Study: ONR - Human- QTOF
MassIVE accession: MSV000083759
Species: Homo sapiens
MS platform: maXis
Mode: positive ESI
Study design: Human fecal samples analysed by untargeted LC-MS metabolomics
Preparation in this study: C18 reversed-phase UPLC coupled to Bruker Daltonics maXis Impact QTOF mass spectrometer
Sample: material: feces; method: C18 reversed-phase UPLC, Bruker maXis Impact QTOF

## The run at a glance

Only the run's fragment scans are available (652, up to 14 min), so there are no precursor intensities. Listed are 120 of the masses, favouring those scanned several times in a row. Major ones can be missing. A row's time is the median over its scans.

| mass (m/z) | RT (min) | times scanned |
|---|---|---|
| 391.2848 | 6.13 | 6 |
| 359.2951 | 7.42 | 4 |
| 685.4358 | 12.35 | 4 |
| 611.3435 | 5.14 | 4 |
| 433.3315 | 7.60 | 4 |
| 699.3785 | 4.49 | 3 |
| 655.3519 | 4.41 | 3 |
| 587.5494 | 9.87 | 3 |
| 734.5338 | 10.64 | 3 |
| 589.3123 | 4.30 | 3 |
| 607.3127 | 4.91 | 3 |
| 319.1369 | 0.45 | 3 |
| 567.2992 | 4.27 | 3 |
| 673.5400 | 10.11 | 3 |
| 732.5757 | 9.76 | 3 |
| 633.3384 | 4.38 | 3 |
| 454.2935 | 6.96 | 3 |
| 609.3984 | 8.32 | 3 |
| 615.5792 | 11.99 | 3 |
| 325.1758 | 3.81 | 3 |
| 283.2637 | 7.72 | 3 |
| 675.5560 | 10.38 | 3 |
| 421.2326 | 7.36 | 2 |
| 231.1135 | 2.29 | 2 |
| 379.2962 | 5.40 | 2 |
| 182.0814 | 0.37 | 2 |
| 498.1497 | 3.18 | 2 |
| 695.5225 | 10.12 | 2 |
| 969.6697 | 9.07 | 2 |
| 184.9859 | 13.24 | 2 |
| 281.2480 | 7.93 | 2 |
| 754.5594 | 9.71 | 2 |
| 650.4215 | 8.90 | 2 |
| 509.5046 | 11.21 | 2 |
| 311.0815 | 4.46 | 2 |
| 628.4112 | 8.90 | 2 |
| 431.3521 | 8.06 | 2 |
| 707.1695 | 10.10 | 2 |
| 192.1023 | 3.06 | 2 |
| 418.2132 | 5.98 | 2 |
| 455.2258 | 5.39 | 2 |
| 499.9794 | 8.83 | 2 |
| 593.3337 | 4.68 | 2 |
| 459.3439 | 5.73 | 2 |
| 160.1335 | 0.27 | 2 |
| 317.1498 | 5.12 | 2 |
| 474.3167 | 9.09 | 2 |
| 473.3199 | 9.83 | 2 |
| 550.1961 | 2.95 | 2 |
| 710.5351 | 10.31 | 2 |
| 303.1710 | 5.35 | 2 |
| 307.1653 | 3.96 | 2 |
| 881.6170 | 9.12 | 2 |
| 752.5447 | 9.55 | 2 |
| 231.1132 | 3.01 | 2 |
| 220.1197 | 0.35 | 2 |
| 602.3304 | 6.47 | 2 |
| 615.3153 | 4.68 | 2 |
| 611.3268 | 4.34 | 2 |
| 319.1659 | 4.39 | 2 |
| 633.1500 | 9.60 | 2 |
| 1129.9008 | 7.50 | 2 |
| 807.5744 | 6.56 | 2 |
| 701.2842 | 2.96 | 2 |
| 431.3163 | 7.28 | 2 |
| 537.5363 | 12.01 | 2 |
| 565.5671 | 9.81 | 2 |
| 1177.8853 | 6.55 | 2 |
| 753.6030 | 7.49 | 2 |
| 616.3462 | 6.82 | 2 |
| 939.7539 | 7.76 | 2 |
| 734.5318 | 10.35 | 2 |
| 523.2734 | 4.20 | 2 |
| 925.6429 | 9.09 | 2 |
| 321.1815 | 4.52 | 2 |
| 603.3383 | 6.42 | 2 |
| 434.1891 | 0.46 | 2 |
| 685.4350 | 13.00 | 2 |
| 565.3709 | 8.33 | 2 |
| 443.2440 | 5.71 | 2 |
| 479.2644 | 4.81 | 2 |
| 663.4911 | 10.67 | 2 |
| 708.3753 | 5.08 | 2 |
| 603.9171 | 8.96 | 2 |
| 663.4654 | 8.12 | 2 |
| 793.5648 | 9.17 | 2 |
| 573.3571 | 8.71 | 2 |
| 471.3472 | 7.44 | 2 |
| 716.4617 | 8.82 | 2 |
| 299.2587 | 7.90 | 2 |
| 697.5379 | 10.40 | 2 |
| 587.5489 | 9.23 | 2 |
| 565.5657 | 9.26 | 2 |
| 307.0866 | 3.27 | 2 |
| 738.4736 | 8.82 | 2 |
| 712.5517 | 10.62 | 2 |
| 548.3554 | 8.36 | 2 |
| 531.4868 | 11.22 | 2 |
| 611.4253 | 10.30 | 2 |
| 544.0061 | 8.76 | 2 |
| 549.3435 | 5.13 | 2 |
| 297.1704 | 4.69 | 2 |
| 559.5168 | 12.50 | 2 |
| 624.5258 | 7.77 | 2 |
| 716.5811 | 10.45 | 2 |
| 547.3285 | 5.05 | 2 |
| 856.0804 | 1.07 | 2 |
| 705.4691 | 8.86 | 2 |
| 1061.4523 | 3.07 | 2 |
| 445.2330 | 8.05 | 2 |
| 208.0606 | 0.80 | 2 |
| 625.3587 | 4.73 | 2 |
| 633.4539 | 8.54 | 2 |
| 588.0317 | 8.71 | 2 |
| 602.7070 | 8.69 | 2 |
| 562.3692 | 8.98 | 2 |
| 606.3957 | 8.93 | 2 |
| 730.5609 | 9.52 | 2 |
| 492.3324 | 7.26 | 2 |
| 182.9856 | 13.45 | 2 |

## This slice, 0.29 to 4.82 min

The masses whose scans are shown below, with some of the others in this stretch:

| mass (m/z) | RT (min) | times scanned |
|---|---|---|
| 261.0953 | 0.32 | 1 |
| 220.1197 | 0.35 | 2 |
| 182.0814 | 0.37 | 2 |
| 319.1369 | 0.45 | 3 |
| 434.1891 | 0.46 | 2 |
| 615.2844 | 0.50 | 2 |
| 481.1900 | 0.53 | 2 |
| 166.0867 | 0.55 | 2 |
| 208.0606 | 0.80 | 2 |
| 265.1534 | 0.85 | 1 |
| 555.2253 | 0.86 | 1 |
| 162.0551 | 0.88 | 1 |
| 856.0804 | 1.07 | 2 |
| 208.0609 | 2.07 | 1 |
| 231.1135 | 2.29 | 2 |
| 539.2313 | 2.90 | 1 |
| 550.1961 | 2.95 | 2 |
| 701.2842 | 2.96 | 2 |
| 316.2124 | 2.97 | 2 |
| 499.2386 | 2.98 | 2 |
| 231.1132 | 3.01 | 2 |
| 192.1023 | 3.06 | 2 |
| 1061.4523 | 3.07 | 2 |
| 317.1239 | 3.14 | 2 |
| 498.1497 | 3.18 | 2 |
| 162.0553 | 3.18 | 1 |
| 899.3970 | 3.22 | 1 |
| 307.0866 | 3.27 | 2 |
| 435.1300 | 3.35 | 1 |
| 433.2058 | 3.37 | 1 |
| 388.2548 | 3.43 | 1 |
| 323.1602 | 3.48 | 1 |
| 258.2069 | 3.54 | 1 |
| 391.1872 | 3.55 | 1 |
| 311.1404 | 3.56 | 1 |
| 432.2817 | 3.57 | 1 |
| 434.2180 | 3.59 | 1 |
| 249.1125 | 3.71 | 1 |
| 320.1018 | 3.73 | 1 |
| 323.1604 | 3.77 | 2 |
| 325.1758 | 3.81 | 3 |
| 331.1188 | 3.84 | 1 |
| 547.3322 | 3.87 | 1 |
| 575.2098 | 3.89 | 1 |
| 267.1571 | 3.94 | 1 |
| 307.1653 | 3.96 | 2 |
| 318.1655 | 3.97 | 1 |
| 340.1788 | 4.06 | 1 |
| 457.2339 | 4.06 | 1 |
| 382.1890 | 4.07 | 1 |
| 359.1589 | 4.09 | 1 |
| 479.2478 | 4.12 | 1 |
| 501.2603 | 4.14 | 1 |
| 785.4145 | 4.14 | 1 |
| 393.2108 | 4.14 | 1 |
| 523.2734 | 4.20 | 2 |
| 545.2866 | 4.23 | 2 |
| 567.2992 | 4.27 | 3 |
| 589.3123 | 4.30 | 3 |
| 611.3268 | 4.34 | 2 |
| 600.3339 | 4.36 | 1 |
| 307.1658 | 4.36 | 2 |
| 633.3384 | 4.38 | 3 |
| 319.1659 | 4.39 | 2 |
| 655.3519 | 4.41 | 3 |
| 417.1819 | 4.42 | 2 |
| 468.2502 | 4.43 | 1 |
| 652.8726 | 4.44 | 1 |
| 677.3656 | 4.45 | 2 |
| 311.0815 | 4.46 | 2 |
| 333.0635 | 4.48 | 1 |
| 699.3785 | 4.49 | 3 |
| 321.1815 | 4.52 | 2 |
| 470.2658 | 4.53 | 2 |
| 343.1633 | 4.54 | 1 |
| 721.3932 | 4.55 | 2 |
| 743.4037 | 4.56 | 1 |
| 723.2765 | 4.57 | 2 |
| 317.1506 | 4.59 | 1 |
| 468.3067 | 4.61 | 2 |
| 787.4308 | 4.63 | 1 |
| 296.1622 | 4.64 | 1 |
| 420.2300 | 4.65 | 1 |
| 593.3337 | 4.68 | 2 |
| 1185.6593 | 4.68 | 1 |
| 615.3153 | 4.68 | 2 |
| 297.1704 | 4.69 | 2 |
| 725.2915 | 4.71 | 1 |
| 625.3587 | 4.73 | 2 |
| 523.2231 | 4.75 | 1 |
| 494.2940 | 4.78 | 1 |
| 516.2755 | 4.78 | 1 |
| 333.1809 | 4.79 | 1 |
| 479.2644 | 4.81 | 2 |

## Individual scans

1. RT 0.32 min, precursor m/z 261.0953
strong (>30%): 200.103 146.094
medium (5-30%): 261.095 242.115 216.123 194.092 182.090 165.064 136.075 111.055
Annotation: Low-mass fragments fit 111.055 C5H7N2O+. No formula scored well. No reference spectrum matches.

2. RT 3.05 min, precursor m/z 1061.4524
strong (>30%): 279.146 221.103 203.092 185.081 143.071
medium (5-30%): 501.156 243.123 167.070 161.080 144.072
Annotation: Low-mass fragments fit 143.071 C7H11O3+. No formula scored well. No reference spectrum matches.

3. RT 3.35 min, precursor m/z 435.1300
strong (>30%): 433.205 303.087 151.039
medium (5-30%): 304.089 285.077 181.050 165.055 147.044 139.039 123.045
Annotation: Likely formula C21H22O10 ([M+H]+, ion C21H23O10+). Confidence 0.85.
Peak formulas, by exact mass:
303.087 = C16H15O6+ (loss of C5H8O4)
285.077 = C16H13O5+ (loss of C5H10O5)
181.050 = C9H9O4+
165.055 = C9H9O3+
151.039 = C8H7O3+
147.044 = C9H7O2+
139.039 = C7H7O3+
123.045 = C7H7O2+
Candidates for C21H22O10 [M+H]+, with the chance of each:
0.10 OCC1OC2(Cc3c(cc(O)c4c3OC(c3ccc(O)c(O)c3)C(O)C4)O2)C(O)C1O
0.08 Oc1ccc(C2Oc3c(c(O)cc4c3CC3(OCC(O)C(O)C3O)O4)CC2O)cc1O
0.82 not listed

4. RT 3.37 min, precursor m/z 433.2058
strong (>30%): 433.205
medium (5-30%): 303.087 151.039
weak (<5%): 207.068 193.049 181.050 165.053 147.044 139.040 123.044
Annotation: Low-mass fragments fit 123.044 C7H7O2+. No formula scored well. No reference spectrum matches.

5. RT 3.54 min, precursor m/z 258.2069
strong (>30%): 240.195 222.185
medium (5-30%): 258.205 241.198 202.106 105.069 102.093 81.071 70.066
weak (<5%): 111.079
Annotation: Best ion formula, uncertain: C14H28NO3+. This scan alone may not settle the call. Confidence 0.78.
Peak formulas, by exact mass:
258.205 = C14H28NO3+ precursor
240.195 = C14H26NO2+ (loss of H2O)
222.185 = C14H24NO+ (loss of 2 H2O)
105.069 = C8H9+
81.071 = C6H9+ (loss of C8H19NO3)
70.066 = C4H8N+ (loss of C10H20O3)

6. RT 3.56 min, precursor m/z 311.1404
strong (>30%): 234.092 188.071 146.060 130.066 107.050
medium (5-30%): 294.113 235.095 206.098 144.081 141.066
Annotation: [M+H]+ of C18H18N2O3; a weak lead is O=C(O)C(Cc1c[nH]c2ccccc12)NCc1ccc(O)cc1 or something close to it. Confidence 0.51.
Peak formulas, by exact mass:
294.113 = C18H16NO3+ (loss of NH3)
234.092 = C16H12NO+ (loss of C2H7NO2)
206.098 = C15H12N+ (loss of C3H7NO3)
188.071 = C11H10NO2+ (loss of C7H9NO)
146.060 = C9H8NO+ (loss of C9H11NO2)
144.081 = C10H10N+ (loss of C8H9NO3)
141.066 = C6H9N2O2+ (loss of C12H10O)
130.066 = C9H8N+ (loss of C9H11NO3)
107.050 = C7H7O+
Candidates for C18H18N2O3 [M+H]+, with the chance of each:
0.28 O=C(O)C(Cc1c[nH]c2ccccc12)NCc1ccc(O)cc1
0.04 O=C(O)C(Cc1c[nH]c2ccccc12)NCc1ccccc1O
0.68 not listed

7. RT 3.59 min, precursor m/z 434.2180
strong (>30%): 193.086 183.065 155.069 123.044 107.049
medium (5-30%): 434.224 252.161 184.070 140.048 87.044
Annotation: Low-mass fragments fit 123.044 C7H7O2+, 87.044 C4H7O2+. No formula scored well. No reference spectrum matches.

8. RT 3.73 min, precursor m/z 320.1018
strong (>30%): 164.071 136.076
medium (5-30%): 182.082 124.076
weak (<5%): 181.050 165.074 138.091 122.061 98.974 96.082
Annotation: Low-mass fragments fit 136.076 C8H10NO+, 124.076 C7H10NO+. No formula scored well. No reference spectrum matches.

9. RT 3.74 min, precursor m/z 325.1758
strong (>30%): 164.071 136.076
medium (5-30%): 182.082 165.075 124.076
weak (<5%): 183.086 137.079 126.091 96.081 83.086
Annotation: Best ion formula, uncertain: C16H25N2O5+. This spectrum alone may not be enough to confirm it. Confidence 0.70.
Peak formulas, by exact mass:
182.082 = C9H12NO3+ (loss of C7H13NO2)
164.071 = C9H10NO2+ (loss of C7H15NO3)
136.076 = C8H10NO+ (loss of C8H15NO4)
124.076 = C7H10NO+

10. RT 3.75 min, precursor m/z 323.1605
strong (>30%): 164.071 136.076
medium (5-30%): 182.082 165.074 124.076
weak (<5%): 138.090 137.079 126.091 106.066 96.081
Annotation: Best ion formula, uncertain: C16H23N2O5+. Confidence 0.51.
Peak formulas, by exact mass:
182.082 = C9H12NO3+ (loss of C7H11NO2)
164.071 = C9H10NO2+ (loss of C7H13NO3)
136.076 = C8H10NO+ (loss of C8H13NO4)
124.076 = C7H10NO+ (loss of C9H13NO4)

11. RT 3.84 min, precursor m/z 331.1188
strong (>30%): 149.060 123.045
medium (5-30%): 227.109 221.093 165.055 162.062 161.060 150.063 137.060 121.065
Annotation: Best ion formula, uncertain: C18H19O6+. Confidence 0.87.
Peak formulas, by exact mass:
165.055 = C9H9O3+ (loss of C9H10O3)
161.060 = C10H9O2+ (loss of C8H10O4)
149.060 = C9H9O2+ (loss of C9H10O4)
137.060 = C8H9O2+ (loss of C10H10O4)
123.045 = C7H7O2+
121.065 = C8H9O+

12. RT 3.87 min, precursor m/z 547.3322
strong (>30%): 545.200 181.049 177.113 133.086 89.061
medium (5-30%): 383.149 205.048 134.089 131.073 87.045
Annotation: Likely dodecaethylene glycol, OCCOCCOCCOCCOCCOCCOCCOCCOCCOCCOCCOCCO (C24H50O13, [M+H]+). Confidence 0.74. Likely class: Organooxygen compounds.
Peak formulas, by exact mass:
181.049 = C9H9O4+
177.113 = C8H17O4+
133.086 = C6H13O3+
89.061 = C4H9O2+
87.045 = C4H7O2+
Candidates for C24H50O13 [M+H]+, with the chance of each:
0.74 dodecaethylene glycol, OCCOCCOCCOCCOCCOCCOCCOCCOCCOCCOCCOCCO
0.04 OCCOCCOCCOCCOCCOCCCCOCCOCCOCCOCCOCCOO
0.22 not listed

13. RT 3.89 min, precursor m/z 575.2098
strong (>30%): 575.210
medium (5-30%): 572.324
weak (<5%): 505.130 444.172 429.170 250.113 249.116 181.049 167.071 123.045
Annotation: Best ion formula, uncertain: C27H36NaO12+. This scan alone may not settle the call.

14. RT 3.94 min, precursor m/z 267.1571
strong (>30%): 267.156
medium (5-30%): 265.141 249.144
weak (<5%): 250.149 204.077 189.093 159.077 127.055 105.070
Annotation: Best ion formula, uncertain: C13H24NaO4+. This scan alone may not settle the call.

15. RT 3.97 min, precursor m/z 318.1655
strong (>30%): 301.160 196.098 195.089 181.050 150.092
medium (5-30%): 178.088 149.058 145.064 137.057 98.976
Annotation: Low-mass fragments fit 150.092 C9H12NO+. No formula scored well. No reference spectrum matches.

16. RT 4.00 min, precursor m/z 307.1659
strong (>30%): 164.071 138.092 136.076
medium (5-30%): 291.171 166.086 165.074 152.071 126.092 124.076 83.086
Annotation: Candidate ion formulas, none certain: C16H23N2O4+, score 0.61. The first would be C16H22N2O4 as [M+H]+. Assuming C16H23N2O4+: fragment formulas: 166.086 C9H12NO2+, 164.071 C9H10NO2+, 152.071 C8H10NO2+, 138.092 C8H12NO+, 136.076 C8H10NO+, 126.092 C7H12NO+, 124.076 C7H10NO+, 83.086 C6H11+. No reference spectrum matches.

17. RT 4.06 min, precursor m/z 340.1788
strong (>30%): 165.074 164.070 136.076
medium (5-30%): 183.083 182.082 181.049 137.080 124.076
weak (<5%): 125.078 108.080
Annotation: Low-mass fragments fit 136.076 C8H10NO+, 124.076 C7H10NO+. Candidate ion formulas, none certain: C14H30NO6S+, score 0.21. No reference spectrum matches.

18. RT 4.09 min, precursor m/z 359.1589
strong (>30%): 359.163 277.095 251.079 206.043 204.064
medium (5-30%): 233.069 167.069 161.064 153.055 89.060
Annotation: Low-mass fragments fit 153.055 C8H9O3+, 89.060 C4H9O2+. No formula scored well. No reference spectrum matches.

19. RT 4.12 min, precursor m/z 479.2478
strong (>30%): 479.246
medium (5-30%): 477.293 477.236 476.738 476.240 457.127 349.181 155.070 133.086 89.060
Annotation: Low-mass fragments fit 133.086 C6H13O3+, 89.060 C4H9O2+. No formula scored well. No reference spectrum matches.

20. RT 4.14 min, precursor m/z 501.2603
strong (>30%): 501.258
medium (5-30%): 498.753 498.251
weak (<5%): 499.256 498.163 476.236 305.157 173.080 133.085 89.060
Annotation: Low-mass fragments fit 89.060 C4H9O2+. No formula scored well. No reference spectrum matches.

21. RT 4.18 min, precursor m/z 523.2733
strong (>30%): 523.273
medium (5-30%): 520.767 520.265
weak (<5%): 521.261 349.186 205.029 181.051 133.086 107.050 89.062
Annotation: Low-mass fragments fit 133.086 C6H13O3+, 107.050 C7H7O+. No formula scored well. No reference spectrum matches.

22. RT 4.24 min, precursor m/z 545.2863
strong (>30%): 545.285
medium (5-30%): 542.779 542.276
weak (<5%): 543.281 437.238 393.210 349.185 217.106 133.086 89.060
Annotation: Low-mass fragments fit 133.086 C6H13O3+, 89.060 C4H9O2+. No formula scored well. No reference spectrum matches.

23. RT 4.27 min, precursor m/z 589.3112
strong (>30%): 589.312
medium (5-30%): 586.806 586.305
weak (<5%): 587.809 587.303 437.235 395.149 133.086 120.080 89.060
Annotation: Low-mass fragments fit 133.086 C6H13O3+, 89.060 C4H9O2+. No formula scored well. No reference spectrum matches.

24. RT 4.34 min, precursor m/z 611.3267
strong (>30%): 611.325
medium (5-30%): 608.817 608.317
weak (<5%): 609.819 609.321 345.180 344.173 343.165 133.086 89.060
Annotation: Low-mass fragments fit 133.086 C6H13O3+, 89.060 C4H9O2+. No formula scored well. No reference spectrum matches.

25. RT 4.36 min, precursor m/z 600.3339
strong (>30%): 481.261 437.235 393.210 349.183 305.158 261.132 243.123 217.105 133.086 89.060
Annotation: Low-mass fragments fit 89.060 C4H9O2+. No formula scored well. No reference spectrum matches.

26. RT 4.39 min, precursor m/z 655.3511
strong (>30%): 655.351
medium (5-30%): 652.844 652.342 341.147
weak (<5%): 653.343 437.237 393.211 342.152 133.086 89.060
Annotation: Low-mass fragments fit 133.086 C6H13O3+, 89.060 C4H9O2+. No formula scored well. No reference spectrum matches.

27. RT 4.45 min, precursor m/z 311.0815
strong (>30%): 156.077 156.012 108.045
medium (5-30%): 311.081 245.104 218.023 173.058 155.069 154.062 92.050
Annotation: Likely Sulfadimethoxine, COc1cc(NS(=O)(=O)c2ccc(N)cc2)nc(OC)n1 (C12H14N4O4S, [M+H]+). Confidence 0.79. Likely class: Benzene and substituted derivatives.
Peak formulas, by exact mass:
311.081 = C12H15N4O4S+ precursor
245.104 = C12H13N4O2+ (loss of H2O2S)
218.023 = C6H8N3O4S+ (loss of C6H7N)
156.077 = C6H10N3O2+ (loss of C6H5NO2S)
156.012 = C6H6NO2S+ (loss of C6H9N3O2)
154.062 = C6H8N3O2+ (loss of C6H7NO2S)
108.045 = C6H6NO+
92.050 = C6H6N+
Candidates for C12H14N4O4S [M+H]+, with the chance of each:
0.79 Sulfadimethoxine, COc1cc(NS(=O)(=O)c2ccc(N)cc2)nc(OC)n1
0.09 sulphamoprine, COc1cc(OC)nc(NS(=O)(=O)c2ccc(N)cc2)n1
0.05 Sulfadoxine, COc1ncnc(NS(=O)(=O)c2ccc(N)cc2)c1OC
0.07 not listed

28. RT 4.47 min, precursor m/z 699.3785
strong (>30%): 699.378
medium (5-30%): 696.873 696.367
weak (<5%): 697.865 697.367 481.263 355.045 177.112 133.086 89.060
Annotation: Low-mass fragments fit 133.086 C6H13O3+, 89.060 C4H9O2+. No formula scored well. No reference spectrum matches.

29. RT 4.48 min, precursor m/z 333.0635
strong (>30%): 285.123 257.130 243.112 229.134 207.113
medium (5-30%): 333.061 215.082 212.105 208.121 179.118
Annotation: Comes out with scan 27, and together they fit one molecule, C12H14N4O4S, as [M+H]+ there and [M+Na]+ here. The ion is then C12H14N4NaO4S+.

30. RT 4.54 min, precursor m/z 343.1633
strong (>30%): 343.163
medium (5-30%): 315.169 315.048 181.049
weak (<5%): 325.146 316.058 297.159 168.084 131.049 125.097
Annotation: Best ion formula, uncertain: C17H24N2NaO4+. This scan alone may not settle the call.

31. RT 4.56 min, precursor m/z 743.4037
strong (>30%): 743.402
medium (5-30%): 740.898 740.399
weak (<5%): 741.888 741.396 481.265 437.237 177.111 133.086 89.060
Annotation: Low-mass fragments fit 133.086 C6H13O3+, 89.060 C4H9O2+. No formula scored well. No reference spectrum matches.

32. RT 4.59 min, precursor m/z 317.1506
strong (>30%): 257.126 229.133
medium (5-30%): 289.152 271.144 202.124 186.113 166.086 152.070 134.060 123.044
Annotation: Best ion formula, uncertain: C17H21N2O4+. Confidence 0.56.
Peak formulas, by exact mass:
271.144 = C16H19N2O2+ (loss of CH2O2)
229.133 = C14H17N2O+ (loss of C3H4O3)
202.124 = C13H16NO+ (loss of C4H5NO3)
186.113 = C9H16NO3+ (loss of C8H5NO)
166.086 = C9H12NO2+ (loss of C8H9NO2)
152.070 = C8H10NO2+ (loss of C9H11NO2)
134.060 = C8H8NO+ (loss of C9H13NO3)
123.044 = C7H7O2+ (loss of C10H14N2O2)

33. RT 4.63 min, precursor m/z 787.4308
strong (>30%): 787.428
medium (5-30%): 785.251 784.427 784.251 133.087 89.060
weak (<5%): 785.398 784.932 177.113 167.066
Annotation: Low-mass fragments fit 133.087 C6H13O3+, 89.060 C4H9O2+. No formula scored well. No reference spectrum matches.

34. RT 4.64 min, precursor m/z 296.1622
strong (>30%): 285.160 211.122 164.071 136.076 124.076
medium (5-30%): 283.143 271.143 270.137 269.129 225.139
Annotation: Low-mass fragments fit 124.076 C7H10NO+. No formula scored well. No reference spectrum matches.

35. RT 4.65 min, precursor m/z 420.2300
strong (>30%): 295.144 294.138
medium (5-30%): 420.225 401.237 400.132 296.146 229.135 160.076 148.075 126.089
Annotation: Best ion formula, uncertain: C25H30N3O3+. This scan alone may not settle the call. Confidence 0.69.
Peak formulas, by exact mass:
420.225 = C25H30N3O3+ precursor
295.144 = C18H19N2O2+ (loss of C7H11NO)
294.138 = C18H18N2O2+•
160.076 = C10H10NO+

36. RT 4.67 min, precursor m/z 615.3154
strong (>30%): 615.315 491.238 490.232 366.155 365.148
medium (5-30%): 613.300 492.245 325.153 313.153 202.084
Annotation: [M+Na]+ of C33H44N4O6; best candidate, uncertain: Urobilinogen, CCC1=C(C)C(Cc2[nH]c(Cc3[nH]c(CC4NC(=O)C(C)=C4CC)c(C)c3CCC(=O)O)c(CCC(=O)O)c2C)NC1=O. Confidence 0.61. Likely class: Tetrapyrroles and derivatives.
Peak formulas, by exact mass:
615.315 = C33H44N4NaO6+ precursor
490.232 = C26H33N3NaO5+ (loss of C7H11NO)
325.153 = C17H22N2NaO3+
313.153 = C16H22N2NaO3+
202.084 = C10H13NNaO2+
Candidates for C33H44N4O6 [M+Na]+, with the chance of each:
0.61 Urobilinogen, CCC1=C(C)C(Cc2[nH]c(Cc3[nH]c(CC4NC(=O)C(C)=C4CC)c(C)c3CCC(=O)O)c(CCC(=O)O)c2C)NC1=O
0.05 CCC1=C(C)C(Cc2[nH]c(Cc3[nH]c(CC4NC(=O)C(CC)=C4C)c(C)c3CCC(=O)O)c(CCC(=O)O)c2C)NC1=O
0.34 not listed

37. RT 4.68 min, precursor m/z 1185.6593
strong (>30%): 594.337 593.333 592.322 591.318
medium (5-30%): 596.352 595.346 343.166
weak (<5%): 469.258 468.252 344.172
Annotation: Comes out with scan 36, and the two masses fit one molecule, C33H44N4O6, as [M+Na]+ there and [2M+H]+ here. That would make the ion C66H89N8O12+.

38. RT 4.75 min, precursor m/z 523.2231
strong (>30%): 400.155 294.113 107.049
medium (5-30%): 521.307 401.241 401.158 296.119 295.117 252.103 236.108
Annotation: Best ion formula, uncertain: C32H31N2O5+. Confidence 0.69.
Peak formulas, by exact mass:
400.155 = C25H22NO4+ (loss of C7H9NO)
294.113 = C18H16NO3+
252.103 = C16H14NO2+
236.108 = C16H14NO+
107.049 = C7H7O+

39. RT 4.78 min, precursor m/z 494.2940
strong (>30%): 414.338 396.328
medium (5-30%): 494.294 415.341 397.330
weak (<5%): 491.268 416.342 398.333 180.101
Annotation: Likely formula C27H43NO5S ([M+H]+, ion C27H44NO5S+). Confidence 0.81.
Peak formulas, by exact mass:
494.294 = C27H44NO5S+ precursor
414.338 = C27H44NO2+ (loss of SO3)
396.328 = C27H42NO+ (loss of H2O4S)

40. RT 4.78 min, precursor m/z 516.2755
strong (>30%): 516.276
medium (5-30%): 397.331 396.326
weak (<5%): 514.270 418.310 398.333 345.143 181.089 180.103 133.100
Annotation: Appears at about the same time as scan 39, and together they fit one molecule, C27H43NO5S, as [M+H]+ there and [M+Na]+ here. That would make the ion C27H43NNaO5S+.

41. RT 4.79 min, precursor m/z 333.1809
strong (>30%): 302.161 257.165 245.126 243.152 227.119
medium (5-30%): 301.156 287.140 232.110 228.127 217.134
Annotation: Likely formula C18H24N2O4 ([M+H]+, ion C18H25N2O4+). Confidence 0.89.
Peak formulas, by exact mass:
301.156 = C17H21N2O3+ (loss of CH4O)
287.140 = C16H19N2O3+ (loss of C2H6O)
257.165 = C16H21N2O+ (loss of C2H4O3)
232.110 = C14H16O3+•
228.127 = C14H16N2O+•
227.119 = C14H15N2O+ (loss of C4H10O3)
217.134 = C13H17N2O+ (loss of C5H8O3)

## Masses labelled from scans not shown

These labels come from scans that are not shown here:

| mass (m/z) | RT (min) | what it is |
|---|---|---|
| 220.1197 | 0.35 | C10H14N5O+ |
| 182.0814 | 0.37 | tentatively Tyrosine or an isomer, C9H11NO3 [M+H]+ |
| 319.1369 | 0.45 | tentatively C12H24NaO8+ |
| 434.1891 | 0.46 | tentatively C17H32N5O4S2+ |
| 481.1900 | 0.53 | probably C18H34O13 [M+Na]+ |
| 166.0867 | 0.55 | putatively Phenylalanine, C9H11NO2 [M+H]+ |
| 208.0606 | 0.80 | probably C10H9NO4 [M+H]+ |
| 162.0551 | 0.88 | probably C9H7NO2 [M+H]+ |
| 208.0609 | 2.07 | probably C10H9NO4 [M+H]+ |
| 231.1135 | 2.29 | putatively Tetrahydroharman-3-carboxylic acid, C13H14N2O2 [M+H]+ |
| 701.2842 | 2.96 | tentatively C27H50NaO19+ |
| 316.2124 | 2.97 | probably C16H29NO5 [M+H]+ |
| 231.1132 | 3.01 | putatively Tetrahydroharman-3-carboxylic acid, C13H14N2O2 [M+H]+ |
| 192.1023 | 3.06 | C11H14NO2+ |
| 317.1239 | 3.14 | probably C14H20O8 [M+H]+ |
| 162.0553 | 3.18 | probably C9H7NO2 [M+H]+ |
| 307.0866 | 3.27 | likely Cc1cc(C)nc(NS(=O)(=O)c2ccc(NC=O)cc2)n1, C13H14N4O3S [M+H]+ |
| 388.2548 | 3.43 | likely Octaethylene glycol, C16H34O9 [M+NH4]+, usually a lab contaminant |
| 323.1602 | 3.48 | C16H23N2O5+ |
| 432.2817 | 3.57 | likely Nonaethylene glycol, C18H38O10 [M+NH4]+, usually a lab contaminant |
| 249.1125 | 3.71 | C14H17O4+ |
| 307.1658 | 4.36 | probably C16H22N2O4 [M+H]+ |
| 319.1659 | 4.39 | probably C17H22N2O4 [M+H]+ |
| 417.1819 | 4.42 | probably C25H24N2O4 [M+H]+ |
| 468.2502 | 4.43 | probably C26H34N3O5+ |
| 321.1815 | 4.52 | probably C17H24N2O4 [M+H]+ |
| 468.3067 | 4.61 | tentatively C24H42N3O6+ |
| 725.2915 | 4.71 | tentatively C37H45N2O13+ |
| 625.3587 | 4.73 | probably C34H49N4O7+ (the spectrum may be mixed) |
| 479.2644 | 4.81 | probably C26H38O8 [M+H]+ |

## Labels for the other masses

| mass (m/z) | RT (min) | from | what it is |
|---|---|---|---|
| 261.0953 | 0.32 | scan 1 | unassigned |
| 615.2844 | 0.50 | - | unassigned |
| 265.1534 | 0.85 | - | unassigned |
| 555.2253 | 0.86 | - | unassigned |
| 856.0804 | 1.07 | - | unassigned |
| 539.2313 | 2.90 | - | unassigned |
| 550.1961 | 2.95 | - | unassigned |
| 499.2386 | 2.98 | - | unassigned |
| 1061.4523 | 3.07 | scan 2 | unassigned |
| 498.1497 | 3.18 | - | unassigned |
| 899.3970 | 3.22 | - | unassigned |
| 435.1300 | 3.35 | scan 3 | probably C21H22O10 [M+H]+ |
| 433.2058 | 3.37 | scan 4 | unassigned |
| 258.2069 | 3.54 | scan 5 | tentatively C14H28NO3+ |
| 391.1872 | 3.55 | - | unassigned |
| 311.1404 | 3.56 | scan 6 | tentatively O=C(O)C(Cc1c[nH]c2ccccc12)NCc1ccc(O)cc1 or an isomer, C18H18N2O3 [M+H]+ |
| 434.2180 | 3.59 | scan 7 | unassigned |
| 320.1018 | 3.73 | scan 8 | unassigned |
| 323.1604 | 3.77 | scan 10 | tentatively C16H23N2O5+ |
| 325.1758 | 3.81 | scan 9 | tentatively C16H25N2O5+ |
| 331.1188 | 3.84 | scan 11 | tentatively C18H19O6+ |
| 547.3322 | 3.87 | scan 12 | likely dodecaethylene glycol, C24H50O13 [M+H]+, usually a lab contaminant |
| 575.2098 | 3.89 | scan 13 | tentatively C27H36NaO12+ |
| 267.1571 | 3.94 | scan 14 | tentatively C13H24NaO4+ |
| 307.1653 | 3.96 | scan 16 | unassigned |
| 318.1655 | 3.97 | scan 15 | unassigned |
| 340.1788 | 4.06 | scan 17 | unassigned |
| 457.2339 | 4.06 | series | probably a PEG-type polymer or detergent, one of a series with steps of C2H4O |
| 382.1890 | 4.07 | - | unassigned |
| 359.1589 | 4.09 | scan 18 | unassigned |
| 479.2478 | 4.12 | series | probably a PEG-type polymer or detergent, one of a series with steps of C2H4O |
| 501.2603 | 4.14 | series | probably a PEG-type polymer or detergent, one of a series with steps of C2H4O |
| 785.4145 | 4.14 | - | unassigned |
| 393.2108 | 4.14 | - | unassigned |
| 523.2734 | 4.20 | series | probably a PEG-type polymer or detergent, one of a series with steps of C2H4O |
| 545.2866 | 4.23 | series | probably a PEG-type polymer or detergent, one of a series with steps of C2H4O |
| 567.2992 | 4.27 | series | probably a PEG-type polymer or detergent, one of a series with steps of C2H4O |
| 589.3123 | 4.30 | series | probably a PEG-type polymer or detergent, one of a series with steps of C2H4O |
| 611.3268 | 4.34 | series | probably a PEG-type polymer or detergent, one of a series with steps of C2H4O |
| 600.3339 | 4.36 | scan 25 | unassigned |
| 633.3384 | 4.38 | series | probably a PEG-type polymer or detergent, one of a series with steps of C2H4O |
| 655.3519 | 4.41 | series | probably a PEG-type polymer or detergent, one of a series with steps of C2H4O |
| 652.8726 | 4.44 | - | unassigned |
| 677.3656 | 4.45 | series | probably a PEG-type polymer or detergent, one of a series with steps of C2H4O |
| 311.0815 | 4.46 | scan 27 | likely Sulfadimethoxine, C12H14N4O4S [M+H]+, often an added standard |
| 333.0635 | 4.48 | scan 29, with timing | probably [M+Na]+ of the molecule that gives 311.0815 (likely Sulfadimethoxine), often an added standard |
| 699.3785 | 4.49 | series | probably a PEG-type polymer or detergent, one of a series with steps of C2H4O |
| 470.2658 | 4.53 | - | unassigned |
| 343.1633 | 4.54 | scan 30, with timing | probably [M+Na]+ of the molecule that gives 321.1815 (C17H24N2O4) |
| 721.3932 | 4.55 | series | probably a PEG-type polymer or detergent, one of a series with steps of C2H4O |
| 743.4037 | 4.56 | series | probably a PEG-type polymer or detergent, one of a series with steps of C2H4O |
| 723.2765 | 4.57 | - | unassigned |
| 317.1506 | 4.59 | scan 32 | tentatively C17H21N2O4+ |
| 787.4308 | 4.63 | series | probably a PEG-type polymer or detergent, one of a series with steps of C2H4O |
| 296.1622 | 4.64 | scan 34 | unassigned |
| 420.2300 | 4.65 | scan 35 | tentatively C25H30N3O3+ |
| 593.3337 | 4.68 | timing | probably [M+H]+ of the molecule that gives 615.3153 (tentatively Urobilinogen) |
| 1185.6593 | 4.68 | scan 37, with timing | probably [2M+H]+ of the molecule that gives 615.3153 (tentatively Urobilinogen) |
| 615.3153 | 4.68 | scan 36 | tentatively Urobilinogen, C33H44N4O6 [M+Na]+ |
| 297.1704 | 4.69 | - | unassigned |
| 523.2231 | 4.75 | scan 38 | tentatively C32H31N2O5+ |
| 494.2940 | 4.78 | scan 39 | probably C27H43NO5S [M+H]+ |
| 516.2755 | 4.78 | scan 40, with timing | probably [M+Na]+ of the molecule that gives 494.2940 (C27H43NO5S) |
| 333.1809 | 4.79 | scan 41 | probably C18H24N2O4 [M+H]+ |

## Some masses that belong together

- At 4.46 min, 2 masses probably come from one molecule, likely Sulfadimethoxine (C12H14N4O4S), often an added standard: 311.0815 [M+H]+ and 333.0635 [M+Na]+.
- At 4.52 min, 2 masses probably come from one molecule, C17H24N2O4: 321.1815 [M+H]+ and 343.1633 [M+Na]+.
- At 4.68 min, 3 masses probably come from one molecule, tentatively Urobilinogen (C33H44N4O6): 615.3153 [M+Na]+, 593.3337 [M+H]+ and 1185.6593 [2M+H]+.
- At 4.78 min, 2 masses probably come from one molecule, C27H43NO5S: 494.2940 [M+H]+ and 516.2755 [M+Na]+.